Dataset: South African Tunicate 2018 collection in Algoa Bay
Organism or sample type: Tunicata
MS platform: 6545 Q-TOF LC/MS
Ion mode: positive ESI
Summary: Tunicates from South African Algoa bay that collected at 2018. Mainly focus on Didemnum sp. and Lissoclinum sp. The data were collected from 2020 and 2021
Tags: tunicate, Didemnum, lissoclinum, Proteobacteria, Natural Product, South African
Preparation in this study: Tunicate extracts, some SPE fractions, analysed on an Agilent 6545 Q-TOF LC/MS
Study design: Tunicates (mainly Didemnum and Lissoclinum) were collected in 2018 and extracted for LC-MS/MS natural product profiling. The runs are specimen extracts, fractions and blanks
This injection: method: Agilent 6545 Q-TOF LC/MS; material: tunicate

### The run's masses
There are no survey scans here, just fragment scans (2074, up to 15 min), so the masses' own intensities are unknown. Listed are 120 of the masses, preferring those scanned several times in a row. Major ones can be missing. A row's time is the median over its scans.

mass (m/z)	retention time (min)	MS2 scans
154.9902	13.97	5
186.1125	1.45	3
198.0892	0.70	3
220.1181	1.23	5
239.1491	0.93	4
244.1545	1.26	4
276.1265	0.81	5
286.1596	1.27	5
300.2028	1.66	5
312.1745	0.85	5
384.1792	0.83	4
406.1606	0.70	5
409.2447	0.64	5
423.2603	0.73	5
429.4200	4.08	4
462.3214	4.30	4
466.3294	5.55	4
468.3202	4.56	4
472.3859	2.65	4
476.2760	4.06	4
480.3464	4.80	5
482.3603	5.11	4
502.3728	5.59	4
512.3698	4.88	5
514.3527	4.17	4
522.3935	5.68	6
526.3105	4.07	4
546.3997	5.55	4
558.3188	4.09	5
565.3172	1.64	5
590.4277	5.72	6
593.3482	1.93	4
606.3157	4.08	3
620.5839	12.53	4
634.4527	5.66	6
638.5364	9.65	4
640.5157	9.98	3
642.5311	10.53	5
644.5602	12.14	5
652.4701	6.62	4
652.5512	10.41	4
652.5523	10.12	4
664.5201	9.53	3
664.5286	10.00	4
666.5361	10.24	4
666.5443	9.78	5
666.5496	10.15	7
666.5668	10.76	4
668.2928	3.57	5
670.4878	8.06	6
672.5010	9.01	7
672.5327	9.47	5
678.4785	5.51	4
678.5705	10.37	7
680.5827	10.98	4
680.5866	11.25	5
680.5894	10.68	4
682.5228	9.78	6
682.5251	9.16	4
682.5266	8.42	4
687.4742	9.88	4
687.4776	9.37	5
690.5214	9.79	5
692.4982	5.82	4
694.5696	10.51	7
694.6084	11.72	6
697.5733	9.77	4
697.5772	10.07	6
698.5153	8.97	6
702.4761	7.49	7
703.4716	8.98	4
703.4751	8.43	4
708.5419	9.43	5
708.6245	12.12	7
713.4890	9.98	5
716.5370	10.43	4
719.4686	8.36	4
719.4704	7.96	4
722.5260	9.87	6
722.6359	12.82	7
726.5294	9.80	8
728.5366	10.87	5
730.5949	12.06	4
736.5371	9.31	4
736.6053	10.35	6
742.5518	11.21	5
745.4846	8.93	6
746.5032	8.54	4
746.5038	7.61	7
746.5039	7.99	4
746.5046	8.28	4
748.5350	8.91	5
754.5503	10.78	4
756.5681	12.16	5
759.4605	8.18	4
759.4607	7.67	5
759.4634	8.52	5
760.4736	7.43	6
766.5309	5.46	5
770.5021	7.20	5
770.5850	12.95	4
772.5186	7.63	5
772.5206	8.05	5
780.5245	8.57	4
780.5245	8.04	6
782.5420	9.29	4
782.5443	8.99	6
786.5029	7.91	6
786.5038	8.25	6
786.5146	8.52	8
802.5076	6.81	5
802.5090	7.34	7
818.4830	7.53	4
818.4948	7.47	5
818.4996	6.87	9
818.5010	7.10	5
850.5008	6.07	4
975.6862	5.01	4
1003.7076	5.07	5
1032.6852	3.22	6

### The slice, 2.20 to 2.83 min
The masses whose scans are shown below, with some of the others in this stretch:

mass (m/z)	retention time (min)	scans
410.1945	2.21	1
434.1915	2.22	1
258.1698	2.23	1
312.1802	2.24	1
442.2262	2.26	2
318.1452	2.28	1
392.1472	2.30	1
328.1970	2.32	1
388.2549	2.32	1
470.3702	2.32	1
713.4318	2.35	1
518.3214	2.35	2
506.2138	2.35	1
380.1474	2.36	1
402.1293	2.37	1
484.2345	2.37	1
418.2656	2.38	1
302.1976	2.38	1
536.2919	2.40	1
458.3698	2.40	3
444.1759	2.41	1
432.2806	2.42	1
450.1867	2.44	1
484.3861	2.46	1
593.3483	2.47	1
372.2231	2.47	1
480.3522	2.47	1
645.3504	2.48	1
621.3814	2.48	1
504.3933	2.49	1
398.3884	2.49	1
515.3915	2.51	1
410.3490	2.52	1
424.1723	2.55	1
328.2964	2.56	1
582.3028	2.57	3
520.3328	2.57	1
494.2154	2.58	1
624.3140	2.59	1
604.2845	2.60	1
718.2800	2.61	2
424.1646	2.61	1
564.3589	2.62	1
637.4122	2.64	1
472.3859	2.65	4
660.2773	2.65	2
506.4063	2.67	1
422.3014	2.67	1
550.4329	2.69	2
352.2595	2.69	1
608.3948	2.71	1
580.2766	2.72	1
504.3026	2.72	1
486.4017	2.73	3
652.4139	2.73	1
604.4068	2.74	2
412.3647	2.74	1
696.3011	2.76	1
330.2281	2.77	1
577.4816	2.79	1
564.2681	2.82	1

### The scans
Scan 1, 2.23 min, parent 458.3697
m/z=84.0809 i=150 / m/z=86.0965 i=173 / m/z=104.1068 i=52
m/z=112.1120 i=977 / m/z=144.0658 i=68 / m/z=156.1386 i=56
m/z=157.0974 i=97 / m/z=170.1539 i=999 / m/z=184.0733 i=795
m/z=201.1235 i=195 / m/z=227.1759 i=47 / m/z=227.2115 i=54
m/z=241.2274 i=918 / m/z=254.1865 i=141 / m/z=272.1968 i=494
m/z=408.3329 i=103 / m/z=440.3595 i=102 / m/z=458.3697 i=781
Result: Precursor loses H2O to 440.3595. By mass alone: 156.1386 C9H18NO+, 144.0658 C6H10NO3+, 112.1120 C7H14N+, 104.1068 C5H14NO+, 86.0965 C5H12N+, 84.0809 C5H10N+.

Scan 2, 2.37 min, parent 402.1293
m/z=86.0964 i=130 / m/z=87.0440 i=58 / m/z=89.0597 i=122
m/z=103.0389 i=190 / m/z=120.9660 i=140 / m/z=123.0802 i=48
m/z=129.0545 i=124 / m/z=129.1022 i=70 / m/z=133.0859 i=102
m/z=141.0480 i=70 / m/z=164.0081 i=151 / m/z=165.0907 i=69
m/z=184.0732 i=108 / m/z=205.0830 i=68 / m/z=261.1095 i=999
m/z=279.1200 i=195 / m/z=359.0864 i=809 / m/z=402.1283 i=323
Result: Tentative formulas, best first: C19H20N3O7+ 0.53. Top candidate: [M+H]+ of C19H19N3O7. Under C19H20N3O7+: assigned ions: 359.0864 C17H15N2O7+, 205.0830 C7H13N2O5+, 165.0907 C10H13O2+, 133.0859 C6H13O3+, 129.1022 C6H13N2O+, 129.0545 C6H9O3+, 123.0802 C8H11O+, 103.0389 C4H7O3+, 89.0597 C4H9O2+, 87.0440 C4H7O2+, 86.0964 C5H12N+.

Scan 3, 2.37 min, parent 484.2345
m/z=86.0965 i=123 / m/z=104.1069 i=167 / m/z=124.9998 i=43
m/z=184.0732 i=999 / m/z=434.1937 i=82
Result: Likely formula C20H38NO10P ([M+H]+, ion C20H39NO10P+). Likely class: Glycerophospholipids.
Peak assignments: m/z 86.0965 C5H12N+ | m/z 104.1069 C5H14NO+ | m/z 124.9998 C2H6O4P+ | m/z 434.1937 C19H33NO8P+
Structure candidates for C20H38NO10P [M+H]+, most likely first: 0.04 CCCCCC(=O)OCC(COP(=O)([O-])OCC[N+](C)(C)C)OC(=O)CCCCC(=O)O (in silico) | 0.04 CCCCCCC(=O)OCC(COP(=O)([O-])OCC[N+](C)(C)C)OC(=O)CCCC(=O)O (in silico) | 0.03 CCCCCC(=O)OC(COC(=O)CCCCC(=O)O)COP(=O)([O-])OCC[N+](C)(C)C (in silico) | 0.89 none of these

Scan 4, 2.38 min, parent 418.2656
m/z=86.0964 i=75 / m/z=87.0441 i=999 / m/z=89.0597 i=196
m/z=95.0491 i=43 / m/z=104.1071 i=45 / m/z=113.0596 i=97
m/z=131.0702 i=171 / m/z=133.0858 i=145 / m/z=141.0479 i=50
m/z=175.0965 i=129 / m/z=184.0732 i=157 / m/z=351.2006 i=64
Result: Tentatively COC(O)COCCOCCOCCOCCOCCOCCOCCO or a related isomer (C17H36O10, [M+NH4]+).
Peak assignments: m/z 87.0441 C4H7O2+ | m/z 89.0597 C4H9O2+ | m/z 95.0491 C6H7O+ | m/z 113.0596 C6H9O2+ | m/z 131.0702 C6H11O3+ | m/z 133.0858 C6H13O3+ | m/z 175.0965 C8H15O4+ | m/z 351.2006 C16H31O8+
Structure candidates for C17H36O10 [M+NH4]+, most likely first: 0.17 COC(O)COCCOCCOCCOCCOCCOCCOCCO | 0.83 none of these

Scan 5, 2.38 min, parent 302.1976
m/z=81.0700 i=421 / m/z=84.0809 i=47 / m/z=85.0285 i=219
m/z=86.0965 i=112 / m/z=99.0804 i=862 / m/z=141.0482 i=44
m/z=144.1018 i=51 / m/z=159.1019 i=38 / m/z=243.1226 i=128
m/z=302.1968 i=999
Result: Tentative composition C15H28NO5+.
Peak assignments: m/z 81.0700 C6H9+ | m/z 84.0809 C5H10N+ | m/z 85.0285 C4H5O2+ | m/z 86.0965 C5H12N+ | m/z 99.0804 C6H11O+ | m/z 144.1018 C7H14NO2+ | m/z 159.1019 C8H15O3+ | m/z 243.1226 C12H19O5+ (loss of C3H9N) | m/z 302.1968 precursor

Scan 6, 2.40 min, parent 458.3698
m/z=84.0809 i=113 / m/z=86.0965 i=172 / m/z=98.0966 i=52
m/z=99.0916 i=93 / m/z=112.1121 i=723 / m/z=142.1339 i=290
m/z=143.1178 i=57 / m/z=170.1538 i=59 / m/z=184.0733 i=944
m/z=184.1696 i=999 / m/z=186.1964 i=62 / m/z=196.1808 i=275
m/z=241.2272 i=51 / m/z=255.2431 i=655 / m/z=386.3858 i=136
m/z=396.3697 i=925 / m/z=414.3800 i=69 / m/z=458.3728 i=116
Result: By mass alone: 112.1121 C7H14N+, 99.0916 C5H11N2+, 98.0966 C6H12N+, 86.0965 C5H12N+, 84.0809 C5H10N+.

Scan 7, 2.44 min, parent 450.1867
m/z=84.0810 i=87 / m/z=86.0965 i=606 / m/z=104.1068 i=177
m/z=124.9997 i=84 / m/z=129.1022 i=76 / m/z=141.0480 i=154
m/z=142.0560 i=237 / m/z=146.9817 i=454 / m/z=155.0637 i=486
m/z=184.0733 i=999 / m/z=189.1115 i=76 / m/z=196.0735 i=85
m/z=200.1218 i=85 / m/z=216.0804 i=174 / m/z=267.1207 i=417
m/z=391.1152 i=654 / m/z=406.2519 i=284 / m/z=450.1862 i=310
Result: Tentative composition C17H34NNaO9P+. Likely class: Glycerophospholipids.
Peak assignments: m/z 84.0810 C5H10N+ | m/z 86.0965 C5H12N+ | m/z 104.1068 C5H14NO+ | m/z 146.9817 C2H5NaO4P+ | m/z 189.1115 C9H17O4+ | m/z 216.0804 C16H10N+ | m/z 267.1207 C12H20NaO5+ | m/z 450.1862 precursor

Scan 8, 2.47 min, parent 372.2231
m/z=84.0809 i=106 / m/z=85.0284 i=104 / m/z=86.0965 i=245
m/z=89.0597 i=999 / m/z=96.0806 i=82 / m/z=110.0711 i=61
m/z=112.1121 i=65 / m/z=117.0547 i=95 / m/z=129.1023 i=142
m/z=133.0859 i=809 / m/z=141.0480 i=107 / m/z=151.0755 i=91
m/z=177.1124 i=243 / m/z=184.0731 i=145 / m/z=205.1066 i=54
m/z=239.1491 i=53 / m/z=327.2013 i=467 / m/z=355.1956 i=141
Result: Ion formula C15H34NO9+; adduct and structure open. Likely class: Carboxylic acids and derivatives. This scan alone may not settle the call.
Peak assignments: m/z 85.0284 C4H5O2+ | m/z 89.0597 C4H9O2+ | m/z 117.0547 C5H9O3+ | m/z 133.0859 C6H13O3+ | m/z 151.0755 C9H11O2+ | m/z 177.1124 C8H17O4+ | m/z 239.1491 C10H23O6+ | m/z 327.2013 C14H31O8+ (loss of CH3NO) | m/z 355.1956 C15H31O9+ (loss of NH3)

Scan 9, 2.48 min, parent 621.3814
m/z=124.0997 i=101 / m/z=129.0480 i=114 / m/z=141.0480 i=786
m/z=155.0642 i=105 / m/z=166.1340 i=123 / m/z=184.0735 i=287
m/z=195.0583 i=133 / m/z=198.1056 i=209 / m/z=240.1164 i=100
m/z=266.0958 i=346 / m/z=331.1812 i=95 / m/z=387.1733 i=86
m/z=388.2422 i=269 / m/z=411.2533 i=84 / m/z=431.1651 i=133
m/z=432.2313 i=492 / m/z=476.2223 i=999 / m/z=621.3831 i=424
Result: Not annotated.

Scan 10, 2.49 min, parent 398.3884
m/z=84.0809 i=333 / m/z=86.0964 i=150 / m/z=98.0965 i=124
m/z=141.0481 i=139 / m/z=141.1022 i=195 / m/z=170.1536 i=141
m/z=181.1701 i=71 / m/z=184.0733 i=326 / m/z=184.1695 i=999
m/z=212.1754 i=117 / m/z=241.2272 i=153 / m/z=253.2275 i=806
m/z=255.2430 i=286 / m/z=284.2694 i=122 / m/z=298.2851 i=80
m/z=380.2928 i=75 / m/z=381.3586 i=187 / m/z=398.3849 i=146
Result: By mass alone: 98.0965 C6H12N+, 86.0964 C5H12N+, 84.0809 C5H10N+.

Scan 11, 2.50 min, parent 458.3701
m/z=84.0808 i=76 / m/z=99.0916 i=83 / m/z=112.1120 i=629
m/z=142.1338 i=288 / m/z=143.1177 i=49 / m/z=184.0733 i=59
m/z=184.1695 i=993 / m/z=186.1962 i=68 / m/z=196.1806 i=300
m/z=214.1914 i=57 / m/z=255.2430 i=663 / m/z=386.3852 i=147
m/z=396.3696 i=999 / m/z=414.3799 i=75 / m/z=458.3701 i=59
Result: Tentative composition C23H48N5O4+.
Peak assignments: m/z 84.0808 C5H10N+ | m/z 99.0916 C5H11N2+ | m/z 112.1120 C7H14N+ | m/z 142.1338 C7H16N3+ | m/z 143.1177 C7H15N2O+ | m/z 184.1695 C11H22NO+ | m/z 186.1962 C10H24N3+ | m/z 196.1806 C11H22N3+ | m/z 214.1914 C11H24N3O+ | m/z 255.2430 C15H31N2O+ | m/z 386.3852 C21H48N5O+ (loss of C2O3) | m/z 396.3696 C22H46N5O+ (loss of CH2O3) | m/z 414.3799 C22H48N5O2+ (loss of CO2) | m/z 458.3701 precursor

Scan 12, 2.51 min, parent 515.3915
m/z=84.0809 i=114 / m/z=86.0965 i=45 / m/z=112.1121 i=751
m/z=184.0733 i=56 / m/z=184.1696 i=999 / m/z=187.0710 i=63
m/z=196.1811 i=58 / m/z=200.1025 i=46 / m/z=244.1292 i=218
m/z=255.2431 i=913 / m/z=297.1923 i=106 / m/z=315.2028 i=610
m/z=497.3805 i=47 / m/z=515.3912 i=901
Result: By mass alone: 112.1121 C7H14N+, 84.0809 C5H10N+.

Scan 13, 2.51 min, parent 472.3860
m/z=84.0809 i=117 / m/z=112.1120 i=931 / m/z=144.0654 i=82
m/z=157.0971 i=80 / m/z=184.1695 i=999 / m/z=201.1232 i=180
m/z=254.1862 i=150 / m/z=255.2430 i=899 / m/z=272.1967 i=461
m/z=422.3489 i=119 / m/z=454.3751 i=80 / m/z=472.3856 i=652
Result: Likely formula C24H49N5O4 ([M+H]+, ion C24H50N5O4+).
Peak assignments: m/z 84.0809 C5H10N+ | m/z 112.1120 C7H14N+ | m/z 144.0654 C6H10NO3+ | m/z 157.0971 C7H13N2O2+ | m/z 184.1695 C11H22NO+ | m/z 201.1232 C9H17N2O3+ | m/z 254.1862 C13H24N3O2+ | m/z 255.2430 C15H31N2O+ | m/z 272.1967 C13H26N3O3+ | m/z 422.3489 C23H44N5O2+ | m/z 454.3751 C24H48N5O3+ (loss of H2O) | m/z 472.3856 precursor

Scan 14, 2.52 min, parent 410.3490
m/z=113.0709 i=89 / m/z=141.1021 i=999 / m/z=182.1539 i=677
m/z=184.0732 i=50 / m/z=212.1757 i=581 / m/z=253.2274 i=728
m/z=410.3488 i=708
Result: Tentative formulas, best first: C22H44N5O2+ 0.74. Top candidate: [M+H]+ of C22H43N5O2. Under C22H44N5O2+: fragment formulas: 253.2274 C15H29N2O+, 212.1757 C11H22N3O+, 182.1539 C11H20NO+, 141.1021 C7H13N2O+, 113.0709 C5H9N2O+.

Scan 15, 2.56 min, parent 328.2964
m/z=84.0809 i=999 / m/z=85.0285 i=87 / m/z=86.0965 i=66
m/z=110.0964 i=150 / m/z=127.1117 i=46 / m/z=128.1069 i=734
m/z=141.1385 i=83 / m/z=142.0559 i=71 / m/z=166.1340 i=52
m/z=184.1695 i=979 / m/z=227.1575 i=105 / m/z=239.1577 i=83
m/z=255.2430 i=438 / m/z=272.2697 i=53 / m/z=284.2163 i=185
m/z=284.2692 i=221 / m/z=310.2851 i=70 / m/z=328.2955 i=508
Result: Likely formula C18H37N3O2 ([M+H]+, ion C18H38N3O2+).
Peak assignments: m/z 84.0809 C5H10N+ | m/z 85.0285 C4H5O2+ | m/z 86.0965 C5H12N+ | m/z 110.0964 C7H12N+ | m/z 127.1117 C8H15O+ | m/z 128.1069 C7H14NO+ | m/z 141.1385 C8H17N2+ | m/z 166.1340 C9H16N3+ | m/z 184.1695 C11H22NO+ | m/z 255.2430 C15H31N2O+ (loss of C3H7NO) | m/z 272.2697 C15H34N3O+ (loss of C3H4O) | m/z 284.2692 C16H34N3O+ (loss of C2H4O) | m/z 310.2851 C18H36N3O+ (loss of H2O) | m/z 328.2955 precursor

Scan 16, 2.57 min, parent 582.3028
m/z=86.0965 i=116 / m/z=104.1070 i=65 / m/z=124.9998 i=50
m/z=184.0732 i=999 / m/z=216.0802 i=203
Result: By mass alone: 104.1070 C5H14NO+, 86.0965 C5H12N+.

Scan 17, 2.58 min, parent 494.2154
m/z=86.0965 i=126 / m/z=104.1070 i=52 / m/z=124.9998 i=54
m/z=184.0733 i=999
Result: By mass alone: 104.1070 C5H14NO+, 86.0965 C5H12N+. Tentative formulas, best first: C26H33NNaO7+ 0.15.

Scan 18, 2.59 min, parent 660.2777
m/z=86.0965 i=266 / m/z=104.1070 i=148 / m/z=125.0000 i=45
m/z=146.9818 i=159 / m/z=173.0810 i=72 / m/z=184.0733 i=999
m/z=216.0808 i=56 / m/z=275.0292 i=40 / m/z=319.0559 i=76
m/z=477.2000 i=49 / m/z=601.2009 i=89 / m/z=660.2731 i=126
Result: By mass alone: 104.1070 C5H14NO+, 86.0965 C5H12N+.

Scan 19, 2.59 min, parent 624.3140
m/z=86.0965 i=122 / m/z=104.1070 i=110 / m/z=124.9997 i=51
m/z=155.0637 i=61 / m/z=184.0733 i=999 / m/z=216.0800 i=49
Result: Tentative composition C28H51NO12P+.
Peak assignments: m/z 86.0965 C5H12N+ | m/z 104.1070 C5H14NO+ | m/z 124.9997 C2H6O4P+ | m/z 216.0800 C16H10N+

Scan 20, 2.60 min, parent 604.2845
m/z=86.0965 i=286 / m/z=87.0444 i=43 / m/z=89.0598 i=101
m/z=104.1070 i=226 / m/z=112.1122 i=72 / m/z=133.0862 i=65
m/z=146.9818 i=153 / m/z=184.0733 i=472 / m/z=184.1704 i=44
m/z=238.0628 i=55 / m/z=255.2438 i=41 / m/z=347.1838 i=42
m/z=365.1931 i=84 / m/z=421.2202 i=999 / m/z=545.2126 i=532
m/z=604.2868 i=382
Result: Precursor loses C3H9N to 545.2126. By mass alone: 133.0862 C6H13O3+, 112.1122 C7H14N+, 104.1070 C5H14NO+, 89.0598 C4H9O2+, 86.0965 C5H12N+.

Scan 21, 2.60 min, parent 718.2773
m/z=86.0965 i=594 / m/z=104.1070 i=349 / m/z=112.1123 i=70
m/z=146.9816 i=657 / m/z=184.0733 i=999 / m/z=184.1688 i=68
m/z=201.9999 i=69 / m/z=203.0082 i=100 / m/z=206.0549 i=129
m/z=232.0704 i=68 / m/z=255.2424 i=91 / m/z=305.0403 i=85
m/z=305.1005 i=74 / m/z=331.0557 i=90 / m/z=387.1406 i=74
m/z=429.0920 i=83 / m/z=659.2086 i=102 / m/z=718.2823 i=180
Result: By mass alone: 112.1123 C7H14N+, 104.1070 C5H14NO+, 86.0965 C5H12N+.

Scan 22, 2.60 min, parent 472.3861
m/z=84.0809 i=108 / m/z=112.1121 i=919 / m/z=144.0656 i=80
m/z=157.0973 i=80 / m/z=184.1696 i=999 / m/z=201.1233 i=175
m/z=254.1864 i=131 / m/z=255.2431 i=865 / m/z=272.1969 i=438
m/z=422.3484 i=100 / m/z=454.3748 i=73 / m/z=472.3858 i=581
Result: Likely formula C24H49N5O4 ([M+H]+, ion C24H50N5O4+).
Peak assignments: m/z 84.0809 C5H10N+ | m/z 112.1121 C7H14N+ | m/z 144.0656 C6H10NO3+ | m/z 157.0973 C7H13N2O2+ | m/z 184.1696 C11H22NO+ | m/z 201.1233 C9H17N2O3+ | m/z 254.1864 C13H24N3O2+ | m/z 255.2431 C15H31N2O+ | m/z 272.1969 C13H26N3O3+ | m/z 422.3484 C23H44N5O2+ | m/z 454.3748 C24H48N5O3+ (loss of H2O) | m/z 472.3858 precursor

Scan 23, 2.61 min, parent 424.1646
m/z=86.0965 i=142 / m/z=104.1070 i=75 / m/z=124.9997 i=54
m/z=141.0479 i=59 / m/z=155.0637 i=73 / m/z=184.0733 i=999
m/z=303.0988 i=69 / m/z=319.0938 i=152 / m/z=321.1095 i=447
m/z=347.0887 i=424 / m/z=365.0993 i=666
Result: By mass alone: 104.1070 C5H14NO+, 86.0965 C5H12N+.

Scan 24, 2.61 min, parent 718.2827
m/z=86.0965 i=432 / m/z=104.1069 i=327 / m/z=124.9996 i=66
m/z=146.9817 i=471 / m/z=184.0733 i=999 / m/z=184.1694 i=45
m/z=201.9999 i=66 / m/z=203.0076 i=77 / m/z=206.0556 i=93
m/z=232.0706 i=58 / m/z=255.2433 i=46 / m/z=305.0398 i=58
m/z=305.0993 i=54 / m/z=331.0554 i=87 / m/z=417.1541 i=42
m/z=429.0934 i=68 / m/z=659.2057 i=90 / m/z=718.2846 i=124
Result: By mass alone: 104.1069 C5H14NO+, 86.0965 C5H12N+.

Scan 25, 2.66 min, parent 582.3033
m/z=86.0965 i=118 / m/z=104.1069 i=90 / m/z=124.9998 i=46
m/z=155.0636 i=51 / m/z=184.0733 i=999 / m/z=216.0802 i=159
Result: By mass alone: 104.1069 C5H14NO+, 86.0965 C5H12N+.

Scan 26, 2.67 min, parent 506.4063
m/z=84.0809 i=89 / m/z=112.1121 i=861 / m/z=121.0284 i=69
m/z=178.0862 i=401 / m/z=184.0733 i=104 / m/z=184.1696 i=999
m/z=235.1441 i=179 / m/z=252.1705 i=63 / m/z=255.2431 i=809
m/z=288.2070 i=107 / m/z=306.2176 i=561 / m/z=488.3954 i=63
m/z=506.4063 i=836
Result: By mass alone: 112.1121 C7H14N+, 84.0809 C5H10N+.

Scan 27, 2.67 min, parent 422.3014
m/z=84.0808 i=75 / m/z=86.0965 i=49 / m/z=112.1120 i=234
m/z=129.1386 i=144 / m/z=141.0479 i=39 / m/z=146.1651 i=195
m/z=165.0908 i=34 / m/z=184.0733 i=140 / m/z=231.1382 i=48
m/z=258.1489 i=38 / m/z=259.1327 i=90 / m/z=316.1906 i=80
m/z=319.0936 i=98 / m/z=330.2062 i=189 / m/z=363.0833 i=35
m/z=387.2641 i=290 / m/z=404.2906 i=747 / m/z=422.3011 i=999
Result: Tentative composition C23H40N3O4+.
Peak assignments: m/z 84.0808 C5H10N+ | m/z 86.0965 C5H12N+ | m/z 112.1120 C7H14N+ | m/z 129.1386 C7H17N2+ | m/z 146.1651 C7H20N3+ | m/z 165.0908 C10H13O2+ | m/z 231.1382 C15H19O2+ | m/z 330.2062 C20H28NO3+ | m/z 387.2641 C23H35N2O3+ (loss of H2O + NH3) | m/z 404.2906 C23H38N3O3+ (loss of H2O) | m/z 422.3011 precursor

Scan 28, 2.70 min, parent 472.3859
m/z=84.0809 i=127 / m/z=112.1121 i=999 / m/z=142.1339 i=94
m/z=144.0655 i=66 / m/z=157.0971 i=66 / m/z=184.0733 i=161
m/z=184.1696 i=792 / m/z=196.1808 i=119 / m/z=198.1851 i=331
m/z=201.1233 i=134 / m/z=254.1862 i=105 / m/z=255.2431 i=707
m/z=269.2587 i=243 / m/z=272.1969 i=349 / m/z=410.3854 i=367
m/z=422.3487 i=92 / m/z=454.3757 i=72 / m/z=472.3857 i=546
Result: Likely formula C24H49N5O4 ([M+H]+, ion C24H50N5O4+).
Peak assignments: m/z 84.0809 C5H10N+ | m/z 112.1121 C7H14N+ | m/z 142.1339 C7H16N3+ | m/z 144.0655 C6H10NO3+ | m/z 157.0971 C7H13N2O2+ | m/z 184.1696 C11H22NO+ | m/z 196.1808 C11H22N3+ | m/z 198.1851 C12H24NO+ | m/z 201.1233 C9H17N2O3+ | m/z 254.1862 C13H24N3O2+ | m/z 255.2431 C15H31N2O+ | m/z 269.2587 C16H33N2O+ | m/z 272.1969 C13H26N3O3+ | m/z 410.3854 C23H48N5O+ (loss of CH2O3) | m/z 422.3487 C23H44N5O2+ | m/z 454.3757 C24H48N5O3+ (loss of H2O) | m/z 472.3857 precursor

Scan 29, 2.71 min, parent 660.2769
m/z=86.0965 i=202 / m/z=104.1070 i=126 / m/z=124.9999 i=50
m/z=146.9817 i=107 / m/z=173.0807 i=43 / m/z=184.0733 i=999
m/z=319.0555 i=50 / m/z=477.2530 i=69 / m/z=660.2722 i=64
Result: By mass alone: 104.1070 C5H14NO+, 86.0965 C5H12N+.

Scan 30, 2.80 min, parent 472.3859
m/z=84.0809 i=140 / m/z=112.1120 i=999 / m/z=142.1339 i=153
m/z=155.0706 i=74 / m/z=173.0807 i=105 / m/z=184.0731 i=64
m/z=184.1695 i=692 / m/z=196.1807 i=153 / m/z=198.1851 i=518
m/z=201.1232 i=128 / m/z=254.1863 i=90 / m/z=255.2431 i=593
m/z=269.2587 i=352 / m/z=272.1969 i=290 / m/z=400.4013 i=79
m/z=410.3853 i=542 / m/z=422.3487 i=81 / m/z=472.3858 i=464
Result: Likely formula C24H49N5O4 ([M+H]+, ion C24H50N5O4+).
Peak assignments: m/z 84.0809 C5H10N+ | m/z 112.1120 C7H14N+ | m/z 142.1339 C7H16N3+ | m/z 155.0706 C8H11O3+ | m/z 173.0807 C8H13O4+ | m/z 184.1695 C11H22NO+ | m/z 196.1807 C11H22N3+ | m/z 198.1851 C12H24NO+ | m/z 201.1232 C9H17N2O3+ | m/z 254.1863 C13H24N3O2+ | m/z 255.2431 C15H31N2O+ | m/z 269.2587 C16H33N2O+ | m/z 272.1969 C13H26N3O3+ | m/z 400.4013 C22H50N5O+ (loss of C2O3) | m/z 410.3853 C23H48N5O+ (loss of CH2O3) | m/z 422.3487 C23H44N5O2+ | m/z 472.3858 precursor

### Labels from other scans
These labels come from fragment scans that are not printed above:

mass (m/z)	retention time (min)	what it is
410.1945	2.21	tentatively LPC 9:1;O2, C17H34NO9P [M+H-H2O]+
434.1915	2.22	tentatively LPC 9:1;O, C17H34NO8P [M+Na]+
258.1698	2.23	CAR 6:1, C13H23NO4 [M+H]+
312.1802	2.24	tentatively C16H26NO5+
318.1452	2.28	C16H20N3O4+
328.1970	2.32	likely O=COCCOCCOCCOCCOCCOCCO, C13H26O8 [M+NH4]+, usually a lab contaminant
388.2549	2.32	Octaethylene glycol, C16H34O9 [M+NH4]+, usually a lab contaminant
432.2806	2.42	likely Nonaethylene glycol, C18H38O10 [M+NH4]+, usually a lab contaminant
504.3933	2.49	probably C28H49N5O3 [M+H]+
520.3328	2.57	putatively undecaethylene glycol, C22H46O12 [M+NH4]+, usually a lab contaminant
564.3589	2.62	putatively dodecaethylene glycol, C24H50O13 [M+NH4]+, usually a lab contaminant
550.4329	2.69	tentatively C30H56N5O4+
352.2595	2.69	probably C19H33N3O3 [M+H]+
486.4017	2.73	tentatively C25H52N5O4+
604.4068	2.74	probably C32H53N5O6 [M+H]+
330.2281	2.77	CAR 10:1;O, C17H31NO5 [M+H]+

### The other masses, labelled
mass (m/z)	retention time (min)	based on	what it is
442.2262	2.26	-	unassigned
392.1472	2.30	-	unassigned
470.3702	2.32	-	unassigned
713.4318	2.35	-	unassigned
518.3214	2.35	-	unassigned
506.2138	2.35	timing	probably [M+Na]+ of the molecule that gives 484.2345 (C20H38NO10P)
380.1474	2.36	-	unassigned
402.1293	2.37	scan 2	unassigned
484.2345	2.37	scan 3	probably C20H38NO10P [M+H]+
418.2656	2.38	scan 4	tentatively COC(O)COCCOCCOCCOCCOCCOCCOCCO or an isomer, C17H36O10 [M+NH4]+, usually a lab contaminant
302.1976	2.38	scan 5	tentatively C15H28NO5+
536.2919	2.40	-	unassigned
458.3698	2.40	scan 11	tentatively C23H48N5O4+
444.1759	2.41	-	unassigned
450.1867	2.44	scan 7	tentatively C17H34NNaO9P+
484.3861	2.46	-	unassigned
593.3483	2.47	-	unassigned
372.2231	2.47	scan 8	probably C15H34NO9+
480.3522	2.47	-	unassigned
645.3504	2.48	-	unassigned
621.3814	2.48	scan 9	unassigned
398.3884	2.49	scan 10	unassigned
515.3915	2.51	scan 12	unassigned
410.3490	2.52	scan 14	unassigned
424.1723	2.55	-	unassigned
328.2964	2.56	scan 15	probably C18H37N3O2 [M+H]+
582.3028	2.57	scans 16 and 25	unassigned
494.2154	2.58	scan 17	unassigned
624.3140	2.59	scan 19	tentatively C28H51NO12P+
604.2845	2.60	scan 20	unassigned
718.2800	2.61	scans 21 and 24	unassigned
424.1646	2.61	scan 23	unassigned
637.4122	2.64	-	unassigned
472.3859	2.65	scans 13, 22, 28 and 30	probably C24H49N5O4 [M+H]+
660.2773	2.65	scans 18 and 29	unassigned
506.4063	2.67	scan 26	unassigned
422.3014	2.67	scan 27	tentatively C23H40N3O4+
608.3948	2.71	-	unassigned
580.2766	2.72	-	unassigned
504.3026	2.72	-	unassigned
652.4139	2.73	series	likely an ethoxylated polymer, in a series 44.026 Da apart in neutral mass
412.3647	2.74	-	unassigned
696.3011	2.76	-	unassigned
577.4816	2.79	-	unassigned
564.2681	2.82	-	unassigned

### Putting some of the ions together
- At 2.37 min, 2 masses probably come from one molecule, C20H38NO10P: 484.2345 [M+H]+ and 506.2138 [M+Na]+.